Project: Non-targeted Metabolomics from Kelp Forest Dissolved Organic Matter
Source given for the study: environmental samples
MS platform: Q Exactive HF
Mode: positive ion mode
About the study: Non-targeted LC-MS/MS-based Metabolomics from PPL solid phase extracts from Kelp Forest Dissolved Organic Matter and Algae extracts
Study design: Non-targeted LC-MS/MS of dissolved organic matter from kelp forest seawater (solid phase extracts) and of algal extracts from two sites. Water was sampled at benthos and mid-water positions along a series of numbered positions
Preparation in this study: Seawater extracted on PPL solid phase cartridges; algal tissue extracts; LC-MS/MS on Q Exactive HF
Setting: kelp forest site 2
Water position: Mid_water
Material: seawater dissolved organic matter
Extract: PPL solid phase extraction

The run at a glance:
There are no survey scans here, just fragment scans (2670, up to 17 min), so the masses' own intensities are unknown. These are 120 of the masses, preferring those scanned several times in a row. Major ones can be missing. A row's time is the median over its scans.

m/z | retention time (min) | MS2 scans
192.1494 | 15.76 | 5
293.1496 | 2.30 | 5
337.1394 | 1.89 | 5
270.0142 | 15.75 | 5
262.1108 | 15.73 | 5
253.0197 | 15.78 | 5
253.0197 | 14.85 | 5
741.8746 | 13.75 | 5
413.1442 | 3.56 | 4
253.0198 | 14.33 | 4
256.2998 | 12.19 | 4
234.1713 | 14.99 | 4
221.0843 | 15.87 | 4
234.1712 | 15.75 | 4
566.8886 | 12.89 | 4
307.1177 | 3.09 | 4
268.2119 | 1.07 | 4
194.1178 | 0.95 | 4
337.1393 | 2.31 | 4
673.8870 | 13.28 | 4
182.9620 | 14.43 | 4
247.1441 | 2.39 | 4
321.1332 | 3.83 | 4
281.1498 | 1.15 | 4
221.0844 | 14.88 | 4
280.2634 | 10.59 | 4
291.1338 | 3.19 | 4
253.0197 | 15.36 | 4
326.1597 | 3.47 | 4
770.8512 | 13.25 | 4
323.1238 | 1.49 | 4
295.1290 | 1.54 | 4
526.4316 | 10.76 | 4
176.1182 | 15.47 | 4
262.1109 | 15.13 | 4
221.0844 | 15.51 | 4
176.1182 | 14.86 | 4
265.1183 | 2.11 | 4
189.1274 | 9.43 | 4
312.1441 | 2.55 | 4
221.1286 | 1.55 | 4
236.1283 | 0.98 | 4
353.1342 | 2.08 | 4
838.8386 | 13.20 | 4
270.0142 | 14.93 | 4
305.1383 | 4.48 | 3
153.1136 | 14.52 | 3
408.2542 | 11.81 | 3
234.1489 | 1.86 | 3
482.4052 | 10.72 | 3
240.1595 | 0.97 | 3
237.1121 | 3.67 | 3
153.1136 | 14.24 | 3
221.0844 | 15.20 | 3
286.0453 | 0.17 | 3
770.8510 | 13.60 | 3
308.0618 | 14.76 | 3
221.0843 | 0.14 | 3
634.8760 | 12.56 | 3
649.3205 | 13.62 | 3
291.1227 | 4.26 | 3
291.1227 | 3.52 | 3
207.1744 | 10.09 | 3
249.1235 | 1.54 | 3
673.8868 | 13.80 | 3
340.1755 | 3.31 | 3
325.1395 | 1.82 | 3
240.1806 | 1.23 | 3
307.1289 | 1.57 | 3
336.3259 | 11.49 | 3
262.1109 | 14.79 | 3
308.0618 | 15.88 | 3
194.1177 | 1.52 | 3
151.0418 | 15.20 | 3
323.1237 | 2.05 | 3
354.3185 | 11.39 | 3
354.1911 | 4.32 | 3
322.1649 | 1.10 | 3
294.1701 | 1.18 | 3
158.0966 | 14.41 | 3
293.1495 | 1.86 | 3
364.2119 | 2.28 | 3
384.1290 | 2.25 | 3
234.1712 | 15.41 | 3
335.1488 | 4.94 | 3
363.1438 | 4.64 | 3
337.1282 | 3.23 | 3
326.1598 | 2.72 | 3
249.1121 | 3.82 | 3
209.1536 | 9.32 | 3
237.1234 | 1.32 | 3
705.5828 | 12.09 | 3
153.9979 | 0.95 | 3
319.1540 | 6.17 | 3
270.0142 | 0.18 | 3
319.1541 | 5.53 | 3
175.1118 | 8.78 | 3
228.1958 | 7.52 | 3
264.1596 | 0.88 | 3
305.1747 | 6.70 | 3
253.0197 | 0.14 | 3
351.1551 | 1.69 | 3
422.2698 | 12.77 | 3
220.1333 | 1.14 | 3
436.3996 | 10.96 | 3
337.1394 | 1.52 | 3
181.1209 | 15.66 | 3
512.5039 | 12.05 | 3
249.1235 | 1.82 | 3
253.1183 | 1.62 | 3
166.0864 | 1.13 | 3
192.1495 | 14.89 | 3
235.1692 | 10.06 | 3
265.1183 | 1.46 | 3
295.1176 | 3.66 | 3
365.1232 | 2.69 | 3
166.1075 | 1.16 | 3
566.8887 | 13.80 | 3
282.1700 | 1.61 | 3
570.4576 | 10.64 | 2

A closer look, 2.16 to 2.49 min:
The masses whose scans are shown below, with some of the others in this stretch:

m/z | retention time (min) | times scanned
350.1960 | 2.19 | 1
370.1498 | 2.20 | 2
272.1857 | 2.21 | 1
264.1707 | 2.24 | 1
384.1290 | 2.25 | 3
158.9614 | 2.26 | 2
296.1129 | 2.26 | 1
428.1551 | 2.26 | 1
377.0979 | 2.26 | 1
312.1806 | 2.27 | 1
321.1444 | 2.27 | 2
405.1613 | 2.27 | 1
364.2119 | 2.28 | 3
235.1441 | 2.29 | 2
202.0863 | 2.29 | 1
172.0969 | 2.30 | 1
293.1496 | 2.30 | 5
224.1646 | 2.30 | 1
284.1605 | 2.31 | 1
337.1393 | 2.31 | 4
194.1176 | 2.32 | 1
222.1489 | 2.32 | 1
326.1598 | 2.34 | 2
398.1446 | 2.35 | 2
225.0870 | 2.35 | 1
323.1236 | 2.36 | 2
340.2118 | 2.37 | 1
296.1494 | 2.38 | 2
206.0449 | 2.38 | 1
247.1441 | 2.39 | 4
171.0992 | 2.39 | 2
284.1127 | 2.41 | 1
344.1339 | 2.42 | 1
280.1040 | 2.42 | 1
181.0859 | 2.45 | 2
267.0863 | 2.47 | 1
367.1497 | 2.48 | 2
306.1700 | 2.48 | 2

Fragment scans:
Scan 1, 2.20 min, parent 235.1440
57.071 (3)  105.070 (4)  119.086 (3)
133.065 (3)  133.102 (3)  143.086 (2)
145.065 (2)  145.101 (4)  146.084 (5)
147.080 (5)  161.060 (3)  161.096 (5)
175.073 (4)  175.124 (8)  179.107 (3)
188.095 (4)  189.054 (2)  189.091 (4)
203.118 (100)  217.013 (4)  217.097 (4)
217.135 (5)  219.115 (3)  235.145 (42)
Ion formula C13H19N2O2+; adduct and structure open.
Peak assignments:
m/z 145.101 C11H13+ loss of C2H6N2O2
m/z 147.080 C10H11O+ loss of C3H8N2O
m/z 161.096 C11H13O+ loss of C2H6N2O
m/z 175.124 C11H15N2+ loss of C2H4O2
m/z 203.118 C12H15N2O+ loss of CH4O
m/z 217.135 C13H17N2O+ loss of H2O
m/z 235.145 C13H19N2O2+ (precursor)

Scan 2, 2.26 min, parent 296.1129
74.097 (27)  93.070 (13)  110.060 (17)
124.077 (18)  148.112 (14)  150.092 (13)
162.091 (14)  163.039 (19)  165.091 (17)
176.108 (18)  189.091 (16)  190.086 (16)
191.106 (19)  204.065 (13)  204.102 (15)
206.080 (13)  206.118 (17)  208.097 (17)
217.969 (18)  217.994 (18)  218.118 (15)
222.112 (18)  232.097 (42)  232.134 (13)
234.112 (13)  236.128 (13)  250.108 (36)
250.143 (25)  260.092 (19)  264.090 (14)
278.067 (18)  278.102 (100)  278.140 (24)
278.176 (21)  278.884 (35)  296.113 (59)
C14H18NO6+; most likely C14H17NO6 as [M+H]+. No structure assigned.
Peak assignments:
m/z 74.097 C4H12N+
m/z 93.070 C7H9+
m/z 110.060 C6H8NO+
m/z 124.077 C7H10NO+
m/z 148.112 C10H14N+
m/z 150.092 C9H12NO+
m/z 162.091 C10H12NO+
m/z 163.039 C9H7O3+
m/z 165.091 C10H13O2+
m/z 176.108 C11H14NO+
m/z 189.091 C12H13O2+
m/z 190.086 C11H12NO2+
m/z 191.106 C12H15O2+
m/z 204.065 C11H10NO3+ loss of C3H8O3
m/z 204.102 C12H14NO2+ loss of C2H4O4
m/z 206.118 C12H16NO2+ loss of C2H2O4
m/z 208.097 C11H14NO3+ loss of C3H4O3
m/z 218.118 C13H16NO2+ loss of CH2O4
m/z 222.112 C12H16NO3+ loss of C2H2O3
m/z 232.097 C13H14NO3+ loss of CH2O2 + H2O
m/z 250.108 C13H16NO4+ loss of CH2O2
m/z 260.092 C14H14NO4+ loss of 2 H2O
m/z 278.102 C14H16NO5+ loss of H2O
m/z 296.113 C14H18NO6+ (precursor)
Candidates for C14H17NO6 [M+H]+, with the chance of each:
O=C(O)CCC(C(=O)O)N1C(=O)C2C3CCC(C3)C2C1=O 0.19
none of these 0.81

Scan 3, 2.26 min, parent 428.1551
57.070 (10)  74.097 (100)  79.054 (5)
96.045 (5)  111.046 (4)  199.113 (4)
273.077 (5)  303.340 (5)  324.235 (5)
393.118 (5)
By mass alone: 79.054 C6H7+, 74.097 C4H12N+, 57.070 C4H9+.

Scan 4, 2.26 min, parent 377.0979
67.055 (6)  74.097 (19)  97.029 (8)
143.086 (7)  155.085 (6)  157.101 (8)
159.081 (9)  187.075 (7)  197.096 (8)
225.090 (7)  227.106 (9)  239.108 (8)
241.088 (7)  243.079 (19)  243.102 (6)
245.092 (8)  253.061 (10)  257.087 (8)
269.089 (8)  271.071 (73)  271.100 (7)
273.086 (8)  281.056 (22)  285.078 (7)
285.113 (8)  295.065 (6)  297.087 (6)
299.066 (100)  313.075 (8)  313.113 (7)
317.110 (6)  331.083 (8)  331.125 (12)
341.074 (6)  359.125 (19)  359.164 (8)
By mass alone: 157.101 C12H13+, 143.086 C11H11+, 97.029 C5H5O2+.

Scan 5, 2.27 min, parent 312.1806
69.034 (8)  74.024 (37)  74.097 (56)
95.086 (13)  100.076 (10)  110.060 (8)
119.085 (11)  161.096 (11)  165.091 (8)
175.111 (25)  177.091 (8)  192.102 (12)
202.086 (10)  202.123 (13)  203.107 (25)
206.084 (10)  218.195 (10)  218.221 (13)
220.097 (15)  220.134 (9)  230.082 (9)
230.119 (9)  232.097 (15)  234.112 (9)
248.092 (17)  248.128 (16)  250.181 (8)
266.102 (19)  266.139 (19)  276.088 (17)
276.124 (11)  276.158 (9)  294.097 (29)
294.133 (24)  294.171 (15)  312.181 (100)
Ion formula C16H26NO5+; adduct and structure open.
Peak assignments:
m/z 69.034 C4H5O+
m/z 74.024 C2H4NO2+
m/z 74.097 C4H12N+
m/z 95.086 C7H11+
m/z 100.076 C5H10NO+
m/z 110.060 C6H8NO+
m/z 119.085 C9H11+
m/z 161.096 C11H13O+
m/z 165.091 C10H13O2+
m/z 175.111 C12H15O+
m/z 177.091 C11H13O2+
m/z 192.102 C11H14NO2+
m/z 202.123 C13H16NO+
m/z 203.107 C13H15O2+
m/z 220.134 C13H18NO2+ loss of C3H8O3
m/z 230.119 C14H16NO2+
m/z 232.097 C13H14NO3+
m/z 250.181 C15H24NO2+ loss of CH2O3
m/z 266.139 C14H20NO4+ loss of C2H6O
m/z 294.171 C16H24NO4+ loss of H2O
m/z 312.181 C16H26NO5+ (precursor)

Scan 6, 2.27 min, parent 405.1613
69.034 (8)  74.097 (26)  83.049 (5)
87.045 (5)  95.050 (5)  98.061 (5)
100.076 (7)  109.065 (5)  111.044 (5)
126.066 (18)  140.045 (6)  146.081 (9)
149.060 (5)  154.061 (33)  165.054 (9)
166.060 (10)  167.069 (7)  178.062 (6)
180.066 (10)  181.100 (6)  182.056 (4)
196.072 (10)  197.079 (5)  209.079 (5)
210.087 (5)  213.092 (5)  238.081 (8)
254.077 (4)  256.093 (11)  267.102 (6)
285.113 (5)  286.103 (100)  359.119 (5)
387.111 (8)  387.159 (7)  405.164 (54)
By mass alone: 154.061 C6H8N3O2+, 146.081 C6H12NO3+, 140.045 C5H6N3O2+, 100.076 C5H10NO+, 83.049 C5H7O+, 74.097 C4H12N+, 69.034 C4H5O+.

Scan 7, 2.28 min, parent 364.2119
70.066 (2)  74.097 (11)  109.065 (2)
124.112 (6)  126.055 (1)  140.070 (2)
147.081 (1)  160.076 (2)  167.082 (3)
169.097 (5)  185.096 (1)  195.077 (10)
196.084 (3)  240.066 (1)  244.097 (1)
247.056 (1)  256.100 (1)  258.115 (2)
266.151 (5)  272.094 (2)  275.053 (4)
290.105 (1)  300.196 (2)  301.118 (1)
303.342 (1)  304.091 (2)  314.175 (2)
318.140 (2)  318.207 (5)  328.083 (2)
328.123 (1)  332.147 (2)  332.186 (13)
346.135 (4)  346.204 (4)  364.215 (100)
C20H30NO5+; most likely C20H29NO5 as [M+H]+. No structure assigned.

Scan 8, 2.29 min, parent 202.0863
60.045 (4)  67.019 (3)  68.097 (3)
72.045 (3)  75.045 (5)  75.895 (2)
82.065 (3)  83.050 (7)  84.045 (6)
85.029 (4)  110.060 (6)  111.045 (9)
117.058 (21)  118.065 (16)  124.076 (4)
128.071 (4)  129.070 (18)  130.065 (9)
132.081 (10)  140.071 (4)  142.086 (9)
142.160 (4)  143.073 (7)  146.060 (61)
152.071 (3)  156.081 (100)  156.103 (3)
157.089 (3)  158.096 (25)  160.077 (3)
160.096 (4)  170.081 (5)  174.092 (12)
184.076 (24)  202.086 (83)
Ion formula C12H12NO2+; adduct and structure open. Likely class: Indoles and derivatives.
Peak assignments:
m/z 60.045 C2H6NO+
m/z 75.045 C3H7O2+
m/z 83.050 C5H7O+
m/z 84.045 C4H6NO+
m/z 85.029 C4H5O2+
m/z 110.060 C6H8NO+ loss of C6H4O
m/z 111.045 C6H7O2+ loss of C6H5N
m/z 117.058 C8H7N+•
m/z 118.065 C8H8N+ loss of C4H4O2
m/z 129.070 C10H9+ loss of C2H3NO2
m/z 130.065 C9H8N+ loss of C3H4O2
m/z 132.081 C9H10N+ loss of C3H2O2
m/z 146.060 C9H8NO+ loss of C3H4O
m/z 156.081 C11H10N+ loss of CH2O2
m/z 158.096 C11H12N+ loss of CO2
m/z 174.092 C11H12NO+ loss of CO
m/z 184.076 C12H10NO+ loss of H2O
m/z 202.086 C12H12NO2+ (precursor)

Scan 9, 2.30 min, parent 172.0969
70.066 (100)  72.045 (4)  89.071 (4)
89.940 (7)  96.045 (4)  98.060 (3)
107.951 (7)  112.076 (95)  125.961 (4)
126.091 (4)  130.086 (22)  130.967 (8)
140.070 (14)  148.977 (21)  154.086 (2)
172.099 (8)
C8H14NO3+; most likely C8H13NO3 as [M+H]+. No structure assigned.
Peak assignments:
m/z 70.066 C4H8N+
m/z 96.045 C5H6NO+ loss of C3H8O2
m/z 112.076 C6H10NO+ loss of C2H4O2
m/z 130.086 C6H12NO2+ loss of C2H2O
m/z 140.070 C7H10NO2+ loss of CH4O
m/z 172.099 C8H14NO3+ (precursor)

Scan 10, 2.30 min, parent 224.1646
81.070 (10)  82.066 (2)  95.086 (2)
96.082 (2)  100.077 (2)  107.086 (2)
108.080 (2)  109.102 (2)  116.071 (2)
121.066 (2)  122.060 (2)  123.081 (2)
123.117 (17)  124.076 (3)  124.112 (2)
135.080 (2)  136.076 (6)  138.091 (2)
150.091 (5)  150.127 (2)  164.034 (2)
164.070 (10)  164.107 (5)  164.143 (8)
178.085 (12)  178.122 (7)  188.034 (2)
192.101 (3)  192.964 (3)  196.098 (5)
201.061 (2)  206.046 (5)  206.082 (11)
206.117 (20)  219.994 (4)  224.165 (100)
Tentative composition C13H22NO2+.

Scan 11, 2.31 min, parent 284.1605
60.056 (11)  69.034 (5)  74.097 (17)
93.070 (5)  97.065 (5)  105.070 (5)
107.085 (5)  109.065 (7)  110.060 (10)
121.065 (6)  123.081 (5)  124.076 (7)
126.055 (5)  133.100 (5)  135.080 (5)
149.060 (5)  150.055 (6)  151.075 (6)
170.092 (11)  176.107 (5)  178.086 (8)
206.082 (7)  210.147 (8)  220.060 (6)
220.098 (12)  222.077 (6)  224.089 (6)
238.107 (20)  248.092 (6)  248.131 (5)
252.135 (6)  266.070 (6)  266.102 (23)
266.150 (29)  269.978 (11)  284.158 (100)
Losses from the precursor: H2O to 266.150, CH4O to 252.135. By mass alone: 126.055 C6H8NO2+, 124.076 C7H10NO+, 123.081 C8H11O+, 121.065 C8H9O+, 110.060 C6H8NO+, 109.065 C7H9O+, 105.070 C8H9+, 97.065 C6H9O+, 93.070 C7H9+, 74.097 C4H12N+, 69.034 C4H5O+.

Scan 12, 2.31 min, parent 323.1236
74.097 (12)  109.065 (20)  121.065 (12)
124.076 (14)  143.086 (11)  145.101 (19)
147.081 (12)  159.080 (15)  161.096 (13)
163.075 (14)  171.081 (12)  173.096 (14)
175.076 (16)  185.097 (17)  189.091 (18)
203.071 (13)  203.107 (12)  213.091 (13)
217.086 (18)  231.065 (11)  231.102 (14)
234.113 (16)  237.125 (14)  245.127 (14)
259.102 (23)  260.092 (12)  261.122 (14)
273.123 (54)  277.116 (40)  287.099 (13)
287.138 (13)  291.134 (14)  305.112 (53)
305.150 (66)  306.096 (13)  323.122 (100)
Losses from the precursor: C3H2O3 to 237.125. By mass alone: 161.096 C11H13O+, 159.080 C11H11O+, 147.081 C10H11O+, 145.101 C11H13+, 143.086 C11H11+, 124.076 C7H10NO+, 121.065 C8H9O+, 109.065 C7H9O+, 74.097 C4H12N+.

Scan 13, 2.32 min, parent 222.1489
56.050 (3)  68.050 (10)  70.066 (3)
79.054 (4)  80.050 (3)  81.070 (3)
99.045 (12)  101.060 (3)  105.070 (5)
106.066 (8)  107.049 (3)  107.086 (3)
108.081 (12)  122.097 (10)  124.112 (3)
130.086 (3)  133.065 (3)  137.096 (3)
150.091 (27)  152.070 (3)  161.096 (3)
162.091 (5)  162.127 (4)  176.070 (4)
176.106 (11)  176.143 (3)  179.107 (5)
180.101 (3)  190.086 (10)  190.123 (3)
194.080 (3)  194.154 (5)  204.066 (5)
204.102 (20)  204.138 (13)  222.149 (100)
Ion formula C13H20NO2+; adduct and structure open.
Peak assignments:
m/z 56.050 C3H6N+
m/z 68.050 C4H6N+
m/z 70.066 C4H8N+
m/z 79.054 C6H7+
m/z 80.050 C5H6N+
m/z 81.070 C6H9+
m/z 99.045 C5H7O2+
m/z 101.060 C5H9O2+
m/z 105.070 C8H9+
m/z 106.066 C7H8N+
m/z 107.049 C7H7O+
m/z 107.086 C8H11+
m/z 108.081 C7H10N+
m/z 122.097 C8H12N+
m/z 124.112 C8H14N+ loss of C5H6O2
m/z 130.086 C6H12NO2+ loss of C7H8
m/z 133.065 C9H9O+ loss of C4H11NO
m/z 137.096 C9H13O+ loss of C4H7NO
m/z 150.091 C9H12NO+ loss of C4H8O
m/z 152.070 C8H10NO2+ loss of C5H10
m/z 161.096 C11H13O+ loss of C2H7NO
m/z 162.091 C10H12NO+ loss of C3H8O
m/z 176.143 C12H18N+ loss of CH2O2
m/z 179.107 C11H15O2+ loss of C2H5N
m/z 190.123 C12H16NO+ loss of CH4O
m/z 194.154 C12H20NO+ loss of CO
m/z 222.149 C13H20NO2+ (precursor)

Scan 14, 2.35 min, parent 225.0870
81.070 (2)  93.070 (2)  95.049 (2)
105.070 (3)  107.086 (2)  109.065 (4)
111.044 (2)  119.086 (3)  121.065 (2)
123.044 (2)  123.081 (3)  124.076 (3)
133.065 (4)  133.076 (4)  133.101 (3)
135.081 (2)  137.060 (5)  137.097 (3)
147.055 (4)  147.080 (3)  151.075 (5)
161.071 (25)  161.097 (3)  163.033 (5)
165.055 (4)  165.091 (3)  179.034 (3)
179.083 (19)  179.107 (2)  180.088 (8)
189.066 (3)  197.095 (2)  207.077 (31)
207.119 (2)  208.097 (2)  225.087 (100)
C10H13N2O4+; most likely C10H12N2O4 as [M+H]+. No structure assigned.
Peak assignments:
m/z 81.070 C6H9+
m/z 93.070 C7H9+
m/z 95.049 C6H7O+
m/z 105.070 C8H9+
m/z 107.086 C8H11+
m/z 109.065 C7H9O+
m/z 111.044 C6H7O2+
m/z 119.086 C9H11+
m/z 121.065 C8H9O+
m/z 123.044 C7H7O2+
m/z 123.081 C8H11O+
m/z 124.076 C7H10NO+
m/z 133.065 C9H9O+ loss of CH4N2O3
m/z 133.076 C8H9N2+ loss of C2H4O4
m/z 135.081 C9H11O+ loss of CH2N2O3
m/z 137.060 C8H9O2+ loss of C2H4N2O2
m/z 137.097 C9H13O+ loss of CN2O3
m/z 147.055 C8H7N2O+ loss of C2H6O3
m/z 151.075 C9H11O2+ loss of CH2N2O2
m/z 161.071 C9H9N2O+ loss of CH2O2 + H2O
m/z 165.055 C9H9O3+ loss of CH4N2O
m/z 179.034 C9H7O4+ loss of CH6N2
m/z 189.066 C10H9N2O2+ loss of 2 H2O
m/z 207.077 C10H11N2O3+ loss of H2O
m/z 225.087 C10H13N2O4+ (precursor)

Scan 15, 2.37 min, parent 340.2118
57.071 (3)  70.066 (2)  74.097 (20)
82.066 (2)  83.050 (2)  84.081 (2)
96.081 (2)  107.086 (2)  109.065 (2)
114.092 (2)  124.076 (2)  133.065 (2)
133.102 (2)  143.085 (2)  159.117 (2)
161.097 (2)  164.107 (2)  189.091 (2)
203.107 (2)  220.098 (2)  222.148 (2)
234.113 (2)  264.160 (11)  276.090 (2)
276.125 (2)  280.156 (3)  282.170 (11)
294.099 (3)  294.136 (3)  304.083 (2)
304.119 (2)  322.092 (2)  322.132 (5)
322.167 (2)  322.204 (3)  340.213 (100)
Tentative composition C18H30NO5+.
Peak assignments:
m/z 57.071 C4H9+
m/z 70.066 C4H8N+
m/z 74.097 C4H12N+
m/z 82.066 C5H8N+
m/z 83.050 C5H7O+
m/z 84.081 C5H10N+
m/z 96.081 C6H10N+
m/z 107.086 C8H11+
m/z 109.065 C7H9O+
m/z 114.092 C6H12NO+
m/z 124.076 C7H10NO+
m/z 133.065 C9H9O+
m/z 133.102 C10H13+
m/z 159.117 C12H15+
m/z 161.097 C11H13O+
m/z 164.107 C10H14NO+
m/z 264.160 C15H22NO3+ loss of C3H8O2
m/z 280.156 C15H22NO4+ loss of C3H8O
m/z 282.170 C15H24NO4+ loss of C3H6O
m/z 340.213 C18H30NO5+ (precursor)

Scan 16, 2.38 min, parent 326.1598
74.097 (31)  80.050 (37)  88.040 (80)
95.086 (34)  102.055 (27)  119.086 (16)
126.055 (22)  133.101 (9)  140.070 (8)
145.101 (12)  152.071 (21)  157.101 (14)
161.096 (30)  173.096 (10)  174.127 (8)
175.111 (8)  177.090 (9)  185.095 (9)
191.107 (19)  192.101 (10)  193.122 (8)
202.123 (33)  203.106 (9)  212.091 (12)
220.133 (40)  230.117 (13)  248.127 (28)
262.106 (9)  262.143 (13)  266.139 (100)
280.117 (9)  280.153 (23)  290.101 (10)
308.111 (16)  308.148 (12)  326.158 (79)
Losses from the precursor: C2H4O2 to 266.139. By mass alone: 152.071 C8H10NO2+, 126.055 C6H8NO2+, 119.086 C9H11+, 102.055 C4H8NO2+, 95.086 C7H11+, 88.040 C3H6NO2+, 80.050 C5H6N+, 74.097 C4H12N+.

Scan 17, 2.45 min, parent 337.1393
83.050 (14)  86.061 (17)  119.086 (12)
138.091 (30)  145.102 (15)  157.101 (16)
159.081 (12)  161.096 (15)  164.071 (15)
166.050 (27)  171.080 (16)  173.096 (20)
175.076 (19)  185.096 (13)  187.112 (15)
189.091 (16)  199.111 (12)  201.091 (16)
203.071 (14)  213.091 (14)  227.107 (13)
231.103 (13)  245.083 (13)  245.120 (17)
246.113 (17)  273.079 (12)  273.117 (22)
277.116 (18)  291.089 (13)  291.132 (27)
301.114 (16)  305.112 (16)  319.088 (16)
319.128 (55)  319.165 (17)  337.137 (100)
By mass alone: 173.096 C12H13O+, 161.096 C11H13O+, 159.081 C11H11O+, 157.101 C12H13+, 145.102 C11H13+, 138.091 C8H12NO+, 119.086 C9H11+, 86.061 C4H8NO+, 83.050 C5H7O+.

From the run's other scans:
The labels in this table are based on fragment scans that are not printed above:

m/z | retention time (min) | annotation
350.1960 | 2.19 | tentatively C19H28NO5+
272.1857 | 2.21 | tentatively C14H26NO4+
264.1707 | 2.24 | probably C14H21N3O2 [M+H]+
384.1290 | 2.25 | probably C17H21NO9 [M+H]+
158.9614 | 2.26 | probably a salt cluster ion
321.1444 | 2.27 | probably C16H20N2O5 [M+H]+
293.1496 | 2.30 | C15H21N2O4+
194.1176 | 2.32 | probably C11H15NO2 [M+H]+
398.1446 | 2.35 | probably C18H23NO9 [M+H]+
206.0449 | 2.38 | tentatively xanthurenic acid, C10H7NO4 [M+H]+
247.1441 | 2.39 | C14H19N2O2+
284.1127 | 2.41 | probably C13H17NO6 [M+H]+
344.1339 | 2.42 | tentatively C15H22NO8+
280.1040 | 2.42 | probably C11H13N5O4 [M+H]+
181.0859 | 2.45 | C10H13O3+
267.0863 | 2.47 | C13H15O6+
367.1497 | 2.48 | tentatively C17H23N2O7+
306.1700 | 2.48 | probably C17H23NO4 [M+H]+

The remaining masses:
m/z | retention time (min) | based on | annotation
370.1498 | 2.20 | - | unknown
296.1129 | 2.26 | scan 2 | probably C14H17NO6 [M+H]+
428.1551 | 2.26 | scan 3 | unknown
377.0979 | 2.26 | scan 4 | unknown
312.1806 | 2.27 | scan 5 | C16H26NO5+
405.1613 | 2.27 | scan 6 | unknown
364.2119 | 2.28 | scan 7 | probably C20H29NO5 [M+H]+
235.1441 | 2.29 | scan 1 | C13H19N2O2+
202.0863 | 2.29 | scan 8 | C12H12NO2+
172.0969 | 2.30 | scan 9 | probably C8H13NO3 [M+H]+
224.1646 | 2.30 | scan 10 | tentatively C13H22NO2+
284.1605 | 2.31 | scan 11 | unknown
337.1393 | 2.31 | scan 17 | unknown
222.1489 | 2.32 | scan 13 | C13H20NO2+
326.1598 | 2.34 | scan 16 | unknown
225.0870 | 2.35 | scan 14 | probably C10H12N2O4 [M+H]+
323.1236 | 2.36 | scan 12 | unknown
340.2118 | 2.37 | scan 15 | tentatively C18H30NO5+
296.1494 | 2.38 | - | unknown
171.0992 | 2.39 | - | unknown